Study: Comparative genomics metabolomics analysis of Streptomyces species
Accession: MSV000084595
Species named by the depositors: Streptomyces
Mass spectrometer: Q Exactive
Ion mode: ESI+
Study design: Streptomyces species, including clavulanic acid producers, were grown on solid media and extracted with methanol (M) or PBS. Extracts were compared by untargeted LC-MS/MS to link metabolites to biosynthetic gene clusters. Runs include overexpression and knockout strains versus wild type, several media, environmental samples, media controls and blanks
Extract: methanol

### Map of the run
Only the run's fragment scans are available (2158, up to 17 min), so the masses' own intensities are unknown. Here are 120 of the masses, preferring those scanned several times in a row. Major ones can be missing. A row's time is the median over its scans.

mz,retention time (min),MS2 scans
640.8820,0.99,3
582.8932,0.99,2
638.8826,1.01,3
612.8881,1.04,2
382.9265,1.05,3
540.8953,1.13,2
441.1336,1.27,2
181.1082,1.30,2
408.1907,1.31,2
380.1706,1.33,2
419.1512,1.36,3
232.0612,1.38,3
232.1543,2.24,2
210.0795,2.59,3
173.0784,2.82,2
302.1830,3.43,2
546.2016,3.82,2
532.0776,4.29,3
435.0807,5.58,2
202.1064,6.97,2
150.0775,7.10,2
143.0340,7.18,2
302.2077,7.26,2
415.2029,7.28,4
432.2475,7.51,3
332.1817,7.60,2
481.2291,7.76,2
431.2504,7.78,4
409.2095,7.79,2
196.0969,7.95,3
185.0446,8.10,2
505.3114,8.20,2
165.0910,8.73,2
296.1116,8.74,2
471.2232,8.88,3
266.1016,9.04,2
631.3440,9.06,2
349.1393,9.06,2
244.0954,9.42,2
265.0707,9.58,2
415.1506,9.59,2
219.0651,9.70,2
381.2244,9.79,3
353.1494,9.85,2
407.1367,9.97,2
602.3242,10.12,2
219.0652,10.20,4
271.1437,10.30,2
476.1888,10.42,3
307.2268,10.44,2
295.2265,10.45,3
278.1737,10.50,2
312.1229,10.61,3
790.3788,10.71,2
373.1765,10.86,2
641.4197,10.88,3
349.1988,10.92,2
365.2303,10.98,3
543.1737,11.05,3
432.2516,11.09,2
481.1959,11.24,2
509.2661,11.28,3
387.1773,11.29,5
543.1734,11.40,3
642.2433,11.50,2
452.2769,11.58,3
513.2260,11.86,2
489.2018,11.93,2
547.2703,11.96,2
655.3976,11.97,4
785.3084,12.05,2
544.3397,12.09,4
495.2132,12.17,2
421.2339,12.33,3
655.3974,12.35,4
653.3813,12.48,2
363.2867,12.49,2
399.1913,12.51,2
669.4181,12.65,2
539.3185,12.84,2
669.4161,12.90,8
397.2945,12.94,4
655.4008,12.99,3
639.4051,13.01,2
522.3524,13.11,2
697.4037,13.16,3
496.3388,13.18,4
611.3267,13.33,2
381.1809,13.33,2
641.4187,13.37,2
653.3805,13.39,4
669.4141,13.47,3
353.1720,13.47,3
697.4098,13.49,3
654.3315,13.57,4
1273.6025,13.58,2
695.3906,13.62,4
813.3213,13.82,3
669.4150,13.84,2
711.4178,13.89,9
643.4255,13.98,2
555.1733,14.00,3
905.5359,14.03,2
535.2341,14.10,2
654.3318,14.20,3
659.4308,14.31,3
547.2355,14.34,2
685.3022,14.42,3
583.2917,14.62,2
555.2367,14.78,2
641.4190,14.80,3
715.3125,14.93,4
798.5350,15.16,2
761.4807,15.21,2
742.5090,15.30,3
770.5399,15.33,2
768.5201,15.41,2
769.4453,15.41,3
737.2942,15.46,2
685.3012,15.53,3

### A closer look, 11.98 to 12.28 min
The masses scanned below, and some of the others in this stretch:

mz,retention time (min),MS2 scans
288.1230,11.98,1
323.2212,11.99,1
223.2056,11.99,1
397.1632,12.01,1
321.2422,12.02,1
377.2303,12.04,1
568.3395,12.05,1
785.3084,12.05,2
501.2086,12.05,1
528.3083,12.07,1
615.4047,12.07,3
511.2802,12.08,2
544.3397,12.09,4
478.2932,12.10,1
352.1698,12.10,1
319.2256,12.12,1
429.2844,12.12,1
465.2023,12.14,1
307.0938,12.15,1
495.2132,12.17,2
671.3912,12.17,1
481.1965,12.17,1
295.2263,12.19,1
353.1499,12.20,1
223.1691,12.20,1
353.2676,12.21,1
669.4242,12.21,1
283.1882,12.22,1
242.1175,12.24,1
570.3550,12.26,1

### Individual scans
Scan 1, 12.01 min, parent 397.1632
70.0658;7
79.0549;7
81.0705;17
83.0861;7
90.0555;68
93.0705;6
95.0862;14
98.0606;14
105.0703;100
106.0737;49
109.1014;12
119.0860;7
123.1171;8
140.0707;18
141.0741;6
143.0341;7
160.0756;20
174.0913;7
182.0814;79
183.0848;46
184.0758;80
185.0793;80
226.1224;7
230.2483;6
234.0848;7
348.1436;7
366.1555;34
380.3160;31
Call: Fragments with one fitting formula: 174.0913 C11H12NO+, 143.0341 C6H7O4+, 140.0707 C7H10NO2+, 123.1171 C9H15+, 119.0860 C9H11+, 109.1014 C8H13+, 105.0703 C8H9+, 98.0606 C5H8NO+, 95.0862 C7H11+, 93.0705 C7H9+, 90.0555 C3H8NO2+, 83.0861 C6H11+, 81.0705 C6H9+, 79.0549 C6H7+, 70.0658 C4H8N+. No confident formula. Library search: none.

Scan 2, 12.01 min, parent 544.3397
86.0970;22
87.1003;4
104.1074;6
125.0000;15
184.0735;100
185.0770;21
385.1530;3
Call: LPC 20:4, C28H50NO7P, [M+H]+; lysophosphatidylcholine by its class-specific fragments. The chain is known only by its carbons and double bonds.
Annotated peaks: m/z 86.0970 C5H12N+ | m/z 104.1074 C5H14NO+ | m/z 125.0000 C2H6O4P+ | m/z 184.0735 C5H15NO4P+

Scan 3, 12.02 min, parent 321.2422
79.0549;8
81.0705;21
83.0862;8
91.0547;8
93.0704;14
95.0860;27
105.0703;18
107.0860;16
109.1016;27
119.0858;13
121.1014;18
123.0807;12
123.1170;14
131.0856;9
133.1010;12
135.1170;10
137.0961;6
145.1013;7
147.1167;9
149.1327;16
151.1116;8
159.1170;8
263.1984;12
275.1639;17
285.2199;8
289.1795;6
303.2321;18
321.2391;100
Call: [M+H]+ of C20H32O3. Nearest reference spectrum 6-Oxocativic acid, CC1=CC(=O)C2C(C)(C)CCCC2(C)C1CCC(C)CC(=O)O; the fit is partial, so an isomer is as likely. Ambiguous: CC1=C(CCC(C)CC(=O)O)C2(C)CCCC(C)(C)C2C(=O)C1 fits too. Belongs to Prenol lipids.
Annotated peaks: m/z 79.0549 C6H7+ | m/z 81.0705 C6H9+ | m/z 83.0862 C6H11+ | m/z 91.0547 C7H7+ | m/z 93.0704 C7H9+ | m/z 95.0860 C7H11+ | m/z 105.0703 C8H9+ | m/z 107.0860 C8H11+ | m/z 109.1016 C8H13+ | m/z 119.0858 C9H11+ | m/z 121.1014 C9H13+ | m/z 123.0807 C8H11O+ | m/z 123.1170 C9H15+ | m/z 131.0856 C10H11+ | m/z 133.1010 C10H13+ | m/z 135.1170 C10H15+ | m/z 137.0961 C9H13O+ | m/z 145.1013 C11H13+ | m/z 147.1167 C11H15+ | m/z 149.1327 C11H17+ | m/z 151.1116 C10H15O+ | m/z 159.1170 C12H15+ | m/z 303.2321 C20H31O2+

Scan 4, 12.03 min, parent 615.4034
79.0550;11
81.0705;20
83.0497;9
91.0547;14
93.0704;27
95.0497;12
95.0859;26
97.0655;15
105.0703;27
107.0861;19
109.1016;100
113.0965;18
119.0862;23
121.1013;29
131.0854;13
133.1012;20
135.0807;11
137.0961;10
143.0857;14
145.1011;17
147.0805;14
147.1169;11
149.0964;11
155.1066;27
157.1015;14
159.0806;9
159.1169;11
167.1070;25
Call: Level 3: related to the [M+H]+ ion of Fucoxanthin, CC(=O)OC1CC(C)(C)C(=C=CC(C)=CC=CC(C)=CC=CC=C(C)C=CC=C(C)C(=O)CC23OC2(C)CC(O)CC3(C)C)C(C)(O)C1, with -C2H4O (-44.0262 Da). That gives C40H54O5 ([M+H]+). The formula is firmer than the structure.
Annotated peaks: m/z 79.0550 C6H7+ | m/z 81.0705 C6H9+ | m/z 91.0547 C7H7+ | m/z 93.0704 C7H9+ | m/z 95.0497 C6H7O+ | m/z 95.0859 C7H11+ | m/z 105.0703 C8H9+ | m/z 107.0861 C8H11+ | m/z 109.1016 C8H13+ | m/z 119.0862 C9H11+ | m/z 121.1013 C9H13+ | m/z 131.0854 C10H11+ | m/z 133.1012 C10H13+ | m/z 135.0807 C9H11O+ | m/z 137.0961 C9H13O+ | m/z 143.0857 C11H11+ | m/z 145.1011 C11H13+ | m/z 147.0805 C10H11O+ | m/z 149.0964 C10H13O+ | m/z 157.1015 C12H13+ | m/z 159.0806 C11H11O+ | m/z 159.1169 C12H15+

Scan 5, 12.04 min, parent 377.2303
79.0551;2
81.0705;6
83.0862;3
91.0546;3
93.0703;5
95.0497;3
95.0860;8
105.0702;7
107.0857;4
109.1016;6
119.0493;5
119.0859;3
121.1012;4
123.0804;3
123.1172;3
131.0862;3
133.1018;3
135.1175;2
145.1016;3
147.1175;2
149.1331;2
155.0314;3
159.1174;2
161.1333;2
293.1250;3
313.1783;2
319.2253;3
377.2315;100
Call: Fragments with one fitting formula: 161.1333 C12H17+, 159.1174 C12H15+, 149.1331 C11H17+, 147.1175 C11H15+, 145.1016 C11H13+, 135.1175 C10H15+, 133.1018 C10H13+, 131.0862 C10H11+, 123.1172 C9H15+, 123.0804 C8H11O+, 121.1012 C9H13+, 119.0859 C9H11+, 109.1016 C8H13+, 107.0857 C8H11+, 105.0702 C8H9+, 95.0860 C7H11+, 95.0497 C6H7O+, 93.0703 C7H9+, 91.0546 C7H7+, 83.0862 C6H11+, 81.0705 C6H9+. Possible markers: 91.0546 (benzyl or tropylium). No confident formula. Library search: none.

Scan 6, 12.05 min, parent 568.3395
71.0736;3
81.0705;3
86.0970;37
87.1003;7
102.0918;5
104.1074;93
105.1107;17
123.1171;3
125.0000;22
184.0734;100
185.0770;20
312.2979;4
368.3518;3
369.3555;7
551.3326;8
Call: Lipid: LPC 22:6 (C30H50NO7P, [M+H]+). The chain is known only by its carbons and double bonds.
Annotated peaks: m/z 86.0970 C5H12N+ | m/z 102.0918 C5H12NO+ | m/z 104.1074 C5H14NO+ | m/z 125.0000 C2H6O4P+ | m/z 184.0734 C5H15NO4P+

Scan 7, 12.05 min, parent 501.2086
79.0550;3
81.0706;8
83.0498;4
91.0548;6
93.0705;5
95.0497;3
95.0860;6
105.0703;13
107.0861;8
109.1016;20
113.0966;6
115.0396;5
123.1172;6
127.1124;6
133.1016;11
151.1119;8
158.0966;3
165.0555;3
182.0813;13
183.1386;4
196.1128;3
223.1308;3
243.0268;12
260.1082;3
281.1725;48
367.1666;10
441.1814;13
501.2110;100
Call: Likely formula C25H34O9 ([M+Na]+, ion C25H34NaO9+). A better scan would help confirm this.
Annotated peaks: m/z 79.0550 C6H7+ | m/z 81.0706 C6H9+ | m/z 83.0498 C5H7O+ | m/z 91.0548 C7H7+ | m/z 93.0705 C7H9+ | m/z 95.0497 C6H7O+ | m/z 95.0860 C7H11+ | m/z 105.0703 C8H9+ | m/z 107.0861 C8H11+ | m/z 109.1016 C8H13+ | m/z 113.0966 C7H13O+ | m/z 115.0396 C5H7O3+ | m/z 123.1172 C9H15+ | m/z 127.1124 C8H15O+ | m/z 133.1016 C10H13+ | m/z 151.1119 C10H15O+ | m/z 165.0555 C9H9O3+ | m/z 183.1386 C11H19O2+ | m/z 223.1308 C11H20NaO3+ | m/z 243.0268 C11H8NaO5+ | m/z 281.1725 C14H26NaO4+ | m/z 501.2110 C25H34NaO9+ precursor

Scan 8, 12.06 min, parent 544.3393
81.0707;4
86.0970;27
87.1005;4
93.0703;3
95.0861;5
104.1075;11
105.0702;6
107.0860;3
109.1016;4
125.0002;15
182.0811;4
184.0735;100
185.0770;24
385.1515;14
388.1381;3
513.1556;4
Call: lysophosphatidylcholine; LPC 20:4; C28H50NO7P; [M+H]+. Double-bond position and branching are not determined.
Annotated peaks: m/z 86.0970 C5H12N+ | m/z 95.0861 C7H11+ | m/z 104.1075 C5H14NO+ | m/z 105.0702 C8H9+ | m/z 125.0002 C2H6O4P+ | m/z 184.0735 C5H15NO4P+

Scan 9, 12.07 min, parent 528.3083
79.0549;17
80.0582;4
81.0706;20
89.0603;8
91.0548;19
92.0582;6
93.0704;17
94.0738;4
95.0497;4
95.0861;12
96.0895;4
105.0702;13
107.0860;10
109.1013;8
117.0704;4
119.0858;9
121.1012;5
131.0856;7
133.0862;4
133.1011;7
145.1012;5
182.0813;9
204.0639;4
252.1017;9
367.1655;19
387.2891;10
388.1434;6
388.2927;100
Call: Tentative composition C27H47NO7P+.

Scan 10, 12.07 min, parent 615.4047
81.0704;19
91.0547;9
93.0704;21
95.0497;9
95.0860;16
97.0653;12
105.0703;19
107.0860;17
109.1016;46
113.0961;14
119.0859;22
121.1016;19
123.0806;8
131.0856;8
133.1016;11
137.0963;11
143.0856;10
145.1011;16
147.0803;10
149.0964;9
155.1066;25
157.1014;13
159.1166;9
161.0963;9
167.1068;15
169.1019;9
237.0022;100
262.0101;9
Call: Likely formula C40H54O5 ([M+H]+, ion C40H55O5+). A better scan would help confirm this.
Annotated peaks: m/z 81.0704 C6H9+ | m/z 91.0547 C7H7+ | m/z 93.0704 C7H9+ | m/z 95.0497 C6H7O+ | m/z 95.0860 C7H11+ | m/z 97.0653 C6H9O+ | m/z 105.0703 C8H9+ | m/z 107.0860 C8H11+ | m/z 109.1016 C8H13+ | m/z 113.0961 C7H13O+ | m/z 119.0859 C9H11+ | m/z 121.1016 C9H13+ | m/z 123.0806 C8H11O+ | m/z 131.0856 C10H11+ | m/z 133.1016 C10H13+ | m/z 137.0963 C9H13O+ | m/z 143.0856 C11H11+ | m/z 145.1011 C11H13+ | m/z 147.0803 C10H11O+ | m/z 149.0964 C10H13O+ | m/z 155.1066 C9H15O2+ | m/z 157.1014 C12H13+ | m/z 159.1166 C12H15+ | m/z 161.0963 C11H13O+ | m/z 167.1068 C10H15O2+ | m/z 169.1019 C13H13+

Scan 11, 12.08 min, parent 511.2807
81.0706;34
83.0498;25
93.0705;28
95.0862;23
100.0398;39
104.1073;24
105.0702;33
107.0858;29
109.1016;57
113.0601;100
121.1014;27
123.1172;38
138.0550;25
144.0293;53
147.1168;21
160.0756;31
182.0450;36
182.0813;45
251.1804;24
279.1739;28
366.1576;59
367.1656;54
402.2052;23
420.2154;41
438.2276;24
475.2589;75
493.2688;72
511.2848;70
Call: Likely formula C29H38N2O6 ([M+H]+, ion C29H39N2O6+).
Annotated peaks: m/z 81.0706 C6H9+ | m/z 83.0498 C5H7O+ | m/z 93.0705 C7H9+ | m/z 95.0862 C7H11+ | m/z 100.0398 C4H6NO2+ | m/z 104.1073 C5H14NO+ | m/z 105.0702 C8H9+ | m/z 107.0858 C8H11+ | m/z 109.1016 C8H13+ | m/z 113.0601 C6H9O2+ | m/z 121.1014 C9H13+ | m/z 123.1172 C9H15+ | m/z 138.0550 C7H8NO2+ | m/z 144.0293 C5H6NO4+ | m/z 147.1168 C11H15+ | m/z 160.0756 C10H10NO+ | m/z 182.0450 C8H8NO4+ | m/z 182.0813 C9H12NO3+ | m/z 251.1804 C19H23+ | m/z 366.1576 C21H22N2O4+• | m/z 367.1656 C21H23N2O4+ | m/z 402.2052 C23H30O6+• | m/z 438.2276 C26H32NO5+ | m/z 511.2848 C29H39N2O6+ precursor

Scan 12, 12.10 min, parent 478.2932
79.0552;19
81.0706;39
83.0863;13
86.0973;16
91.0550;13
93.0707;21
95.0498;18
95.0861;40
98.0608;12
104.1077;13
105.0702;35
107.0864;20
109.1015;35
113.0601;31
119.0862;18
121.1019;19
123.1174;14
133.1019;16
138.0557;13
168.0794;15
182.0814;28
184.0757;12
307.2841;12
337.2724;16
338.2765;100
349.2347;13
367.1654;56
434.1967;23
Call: Tentative composition C23H45NO7P+. A better scan would help confirm this.
Annotated peaks: m/z 79.0552 C6H7+ | m/z 81.0706 C6H9+ | m/z 83.0863 C6H11+ | m/z 86.0973 C5H12N+ | m/z 91.0550 C7H7+ | m/z 93.0707 C7H9+ | m/z 95.0498 C6H7O+ | m/z 95.0861 C7H11+ | m/z 98.0608 C5H8NO+ | m/z 104.1077 C5H14NO+ | m/z 105.0702 C8H9+ | m/z 107.0864 C8H11+ | m/z 109.1015 C8H13+ | m/z 113.0601 C6H9O2+ | m/z 119.0862 C9H11+ | m/z 121.1019 C9H13+ | m/z 123.1174 C9H15+ | m/z 133.1019 C10H13+ | m/z 138.0557 C7H8NO2+ | m/z 168.0794 C5H15NO3P+ | m/z 182.0814 C9H12NO3+ | m/z 184.0757 C12H10NO+

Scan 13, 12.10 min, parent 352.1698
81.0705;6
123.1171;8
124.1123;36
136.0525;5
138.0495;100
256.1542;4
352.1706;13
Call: Fragments with one fitting formula: 124.1123 C8H14N+, 123.1171 C9H15+, 81.0705 C6H9+. No confident formula. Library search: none.

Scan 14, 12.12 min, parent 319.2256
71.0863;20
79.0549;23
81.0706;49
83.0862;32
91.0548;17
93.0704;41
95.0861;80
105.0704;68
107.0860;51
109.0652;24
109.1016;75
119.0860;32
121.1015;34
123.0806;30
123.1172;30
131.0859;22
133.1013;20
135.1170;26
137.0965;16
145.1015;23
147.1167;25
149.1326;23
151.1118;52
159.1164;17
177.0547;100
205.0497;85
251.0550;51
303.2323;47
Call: Fragments with one fitting formula: 151.1118 C10H15O+, 149.1326 C11H17+, 145.1015 C11H13+, 137.0965 C9H13O+, 135.1170 C10H15+, 133.1013 C10H13+, 131.0859 C10H11+, 123.1172 C9H15+, 123.0806 C8H11O+, 121.1015 C9H13+, 119.0860 C9H11+, 109.1016 C8H13+, 109.0652 C7H9O+, 107.0860 C8H11+, 105.0704 C8H9+, 95.0861 C7H11+, 93.0704 C7H9+, 91.0548 C7H7+, 83.0862 C6H11+, 81.0706 C6H9+, 79.0549 C6H7+. Possible markers: 91.0548 (benzyl or tropylium). No confident formula. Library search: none.

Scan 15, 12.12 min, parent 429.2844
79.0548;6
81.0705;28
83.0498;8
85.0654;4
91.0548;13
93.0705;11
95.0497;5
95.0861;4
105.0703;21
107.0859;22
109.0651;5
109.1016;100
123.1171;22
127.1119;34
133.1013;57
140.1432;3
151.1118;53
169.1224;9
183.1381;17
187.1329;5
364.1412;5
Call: Likely formula C23H40O7 ([M+H]+, ion C23H41O7+).
Annotated peaks: m/z 79.0548 C6H7+ | m/z 81.0705 C6H9+ | m/z 83.0498 C5H7O+ | m/z 85.0654 C5H9O+ | m/z 91.0548 C7H7+ | m/z 93.0705 C7H9+ | m/z 95.0497 C6H7O+ | m/z 95.0861 C7H11+ | m/z 105.0703 C8H9+ | m/z 107.0859 C8H11+ | m/z 109.0651 C7H9O+ | m/z 109.1016 C8H13+ | m/z 123.1171 C9H15+ | m/z 127.1119 C8H15O+ | m/z 133.1013 C10H13+ | m/z 151.1118 C10H15O+ | m/z 169.1224 C10H17O2+ | m/z 183.1381 C11H19O2+ | m/z 187.1329 C10H19O3+
Ranked candidates for C23H40O7 [M+H]+: CCCCCC(CC(O)CC(=O)OC(CC=CC(=O)OC)CCCCC)OC(C)=O (in silico) (6%) | CCCCCC1CC(OC)CC(=O)OC(CCCCC)CC(OC(C)=O)CC(=O)O1 (in silico) (4%) | not listed (90%)

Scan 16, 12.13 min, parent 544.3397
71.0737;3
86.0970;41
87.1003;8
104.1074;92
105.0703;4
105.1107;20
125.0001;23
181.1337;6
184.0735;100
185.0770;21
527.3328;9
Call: lysophosphatidylcholine; LPC 20:4; C28H50NO7P; [M+H]+.
Annotated peaks: m/z 86.0970 C5H12N+ | m/z 104.1074 C5H14NO+ | m/z 105.0703 C8H9+ | m/z 125.0001 C2H6O4P+ | m/z 184.0735 C5H15NO4P+

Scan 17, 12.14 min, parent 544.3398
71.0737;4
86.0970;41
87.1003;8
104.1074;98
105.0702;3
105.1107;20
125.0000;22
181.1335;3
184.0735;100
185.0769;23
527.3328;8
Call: Level 3: LPC 20:4 | C28H50NO7P | [M+H]+.
Annotated peaks: m/z 86.0970 C5H12N+ | m/z 104.1074 C5H14NO+ | m/z 125.0000 C2H6O4P+ | m/z 184.0735 C5H15NO4P+

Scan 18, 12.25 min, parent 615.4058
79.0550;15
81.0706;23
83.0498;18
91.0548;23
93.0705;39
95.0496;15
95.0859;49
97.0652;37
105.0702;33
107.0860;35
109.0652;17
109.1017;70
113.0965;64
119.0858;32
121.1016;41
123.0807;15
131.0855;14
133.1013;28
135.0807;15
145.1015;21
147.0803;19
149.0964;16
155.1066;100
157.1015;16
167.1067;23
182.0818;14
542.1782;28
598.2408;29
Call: Likely formula C40H54O5 ([M+H]+, ion C40H55O5+).
Annotated peaks: m/z 79.0550 C6H7+ | m/z 81.0706 C6H9+ | m/z 83.0498 C5H7O+ | m/z 91.0548 C7H7+ | m/z 93.0705 C7H9+ | m/z 95.0496 C6H7O+ | m/z 95.0859 C7H11+ | m/z 97.0652 C6H9O+ | m/z 105.0702 C8H9+ | m/z 107.0860 C8H11+ | m/z 109.0652 C7H9O+ | m/z 109.1017 C8H13+ | m/z 113.0965 C7H13O+ | m/z 119.0858 C9H11+ | m/z 121.1016 C9H13+ | m/z 123.0807 C8H11O+ | m/z 131.0855 C10H11+ | m/z 133.1013 C10H13+ | m/z 135.0807 C9H11O+ | m/z 145.1015 C11H13+ | m/z 147.0803 C10H11O+ | m/z 149.0964 C10H13O+ | m/z 155.1066 C9H15O2+ | m/z 157.1015 C12H13+ | m/z 167.1067 C10H15O2+

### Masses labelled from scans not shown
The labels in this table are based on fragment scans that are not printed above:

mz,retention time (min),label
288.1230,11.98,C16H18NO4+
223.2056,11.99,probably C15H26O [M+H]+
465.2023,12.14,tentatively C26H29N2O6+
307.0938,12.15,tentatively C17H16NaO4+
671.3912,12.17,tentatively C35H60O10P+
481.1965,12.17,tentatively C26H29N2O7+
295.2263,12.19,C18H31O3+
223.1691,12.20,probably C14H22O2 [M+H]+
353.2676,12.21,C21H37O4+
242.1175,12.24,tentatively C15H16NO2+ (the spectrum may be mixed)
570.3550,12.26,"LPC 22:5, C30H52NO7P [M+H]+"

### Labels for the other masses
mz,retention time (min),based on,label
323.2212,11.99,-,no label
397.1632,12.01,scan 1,no label
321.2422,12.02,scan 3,"tentatively 6-Oxocativic acid or an isomer, C20H32O3 [M+H]+"
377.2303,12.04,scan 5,no label
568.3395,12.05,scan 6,"LPC 22:6, C30H50NO7P [M+H]+"
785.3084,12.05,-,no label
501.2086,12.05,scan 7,probably C25H34O9 [M+Na]+
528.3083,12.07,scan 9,tentatively C27H47NO7P+
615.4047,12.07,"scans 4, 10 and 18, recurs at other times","probably C40H54O5 [M+H]+ (perhaps background, or a peak's tail)"
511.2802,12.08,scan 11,probably C29H38N2O6 [M+H]+
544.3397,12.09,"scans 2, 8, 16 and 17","LPC 20:4, C28H50NO7P [M+H]+"
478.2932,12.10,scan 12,tentatively C23H45NO7P+
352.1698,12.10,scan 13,no label
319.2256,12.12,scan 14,no label
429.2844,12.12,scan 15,probably C23H40O7 [M+H]+
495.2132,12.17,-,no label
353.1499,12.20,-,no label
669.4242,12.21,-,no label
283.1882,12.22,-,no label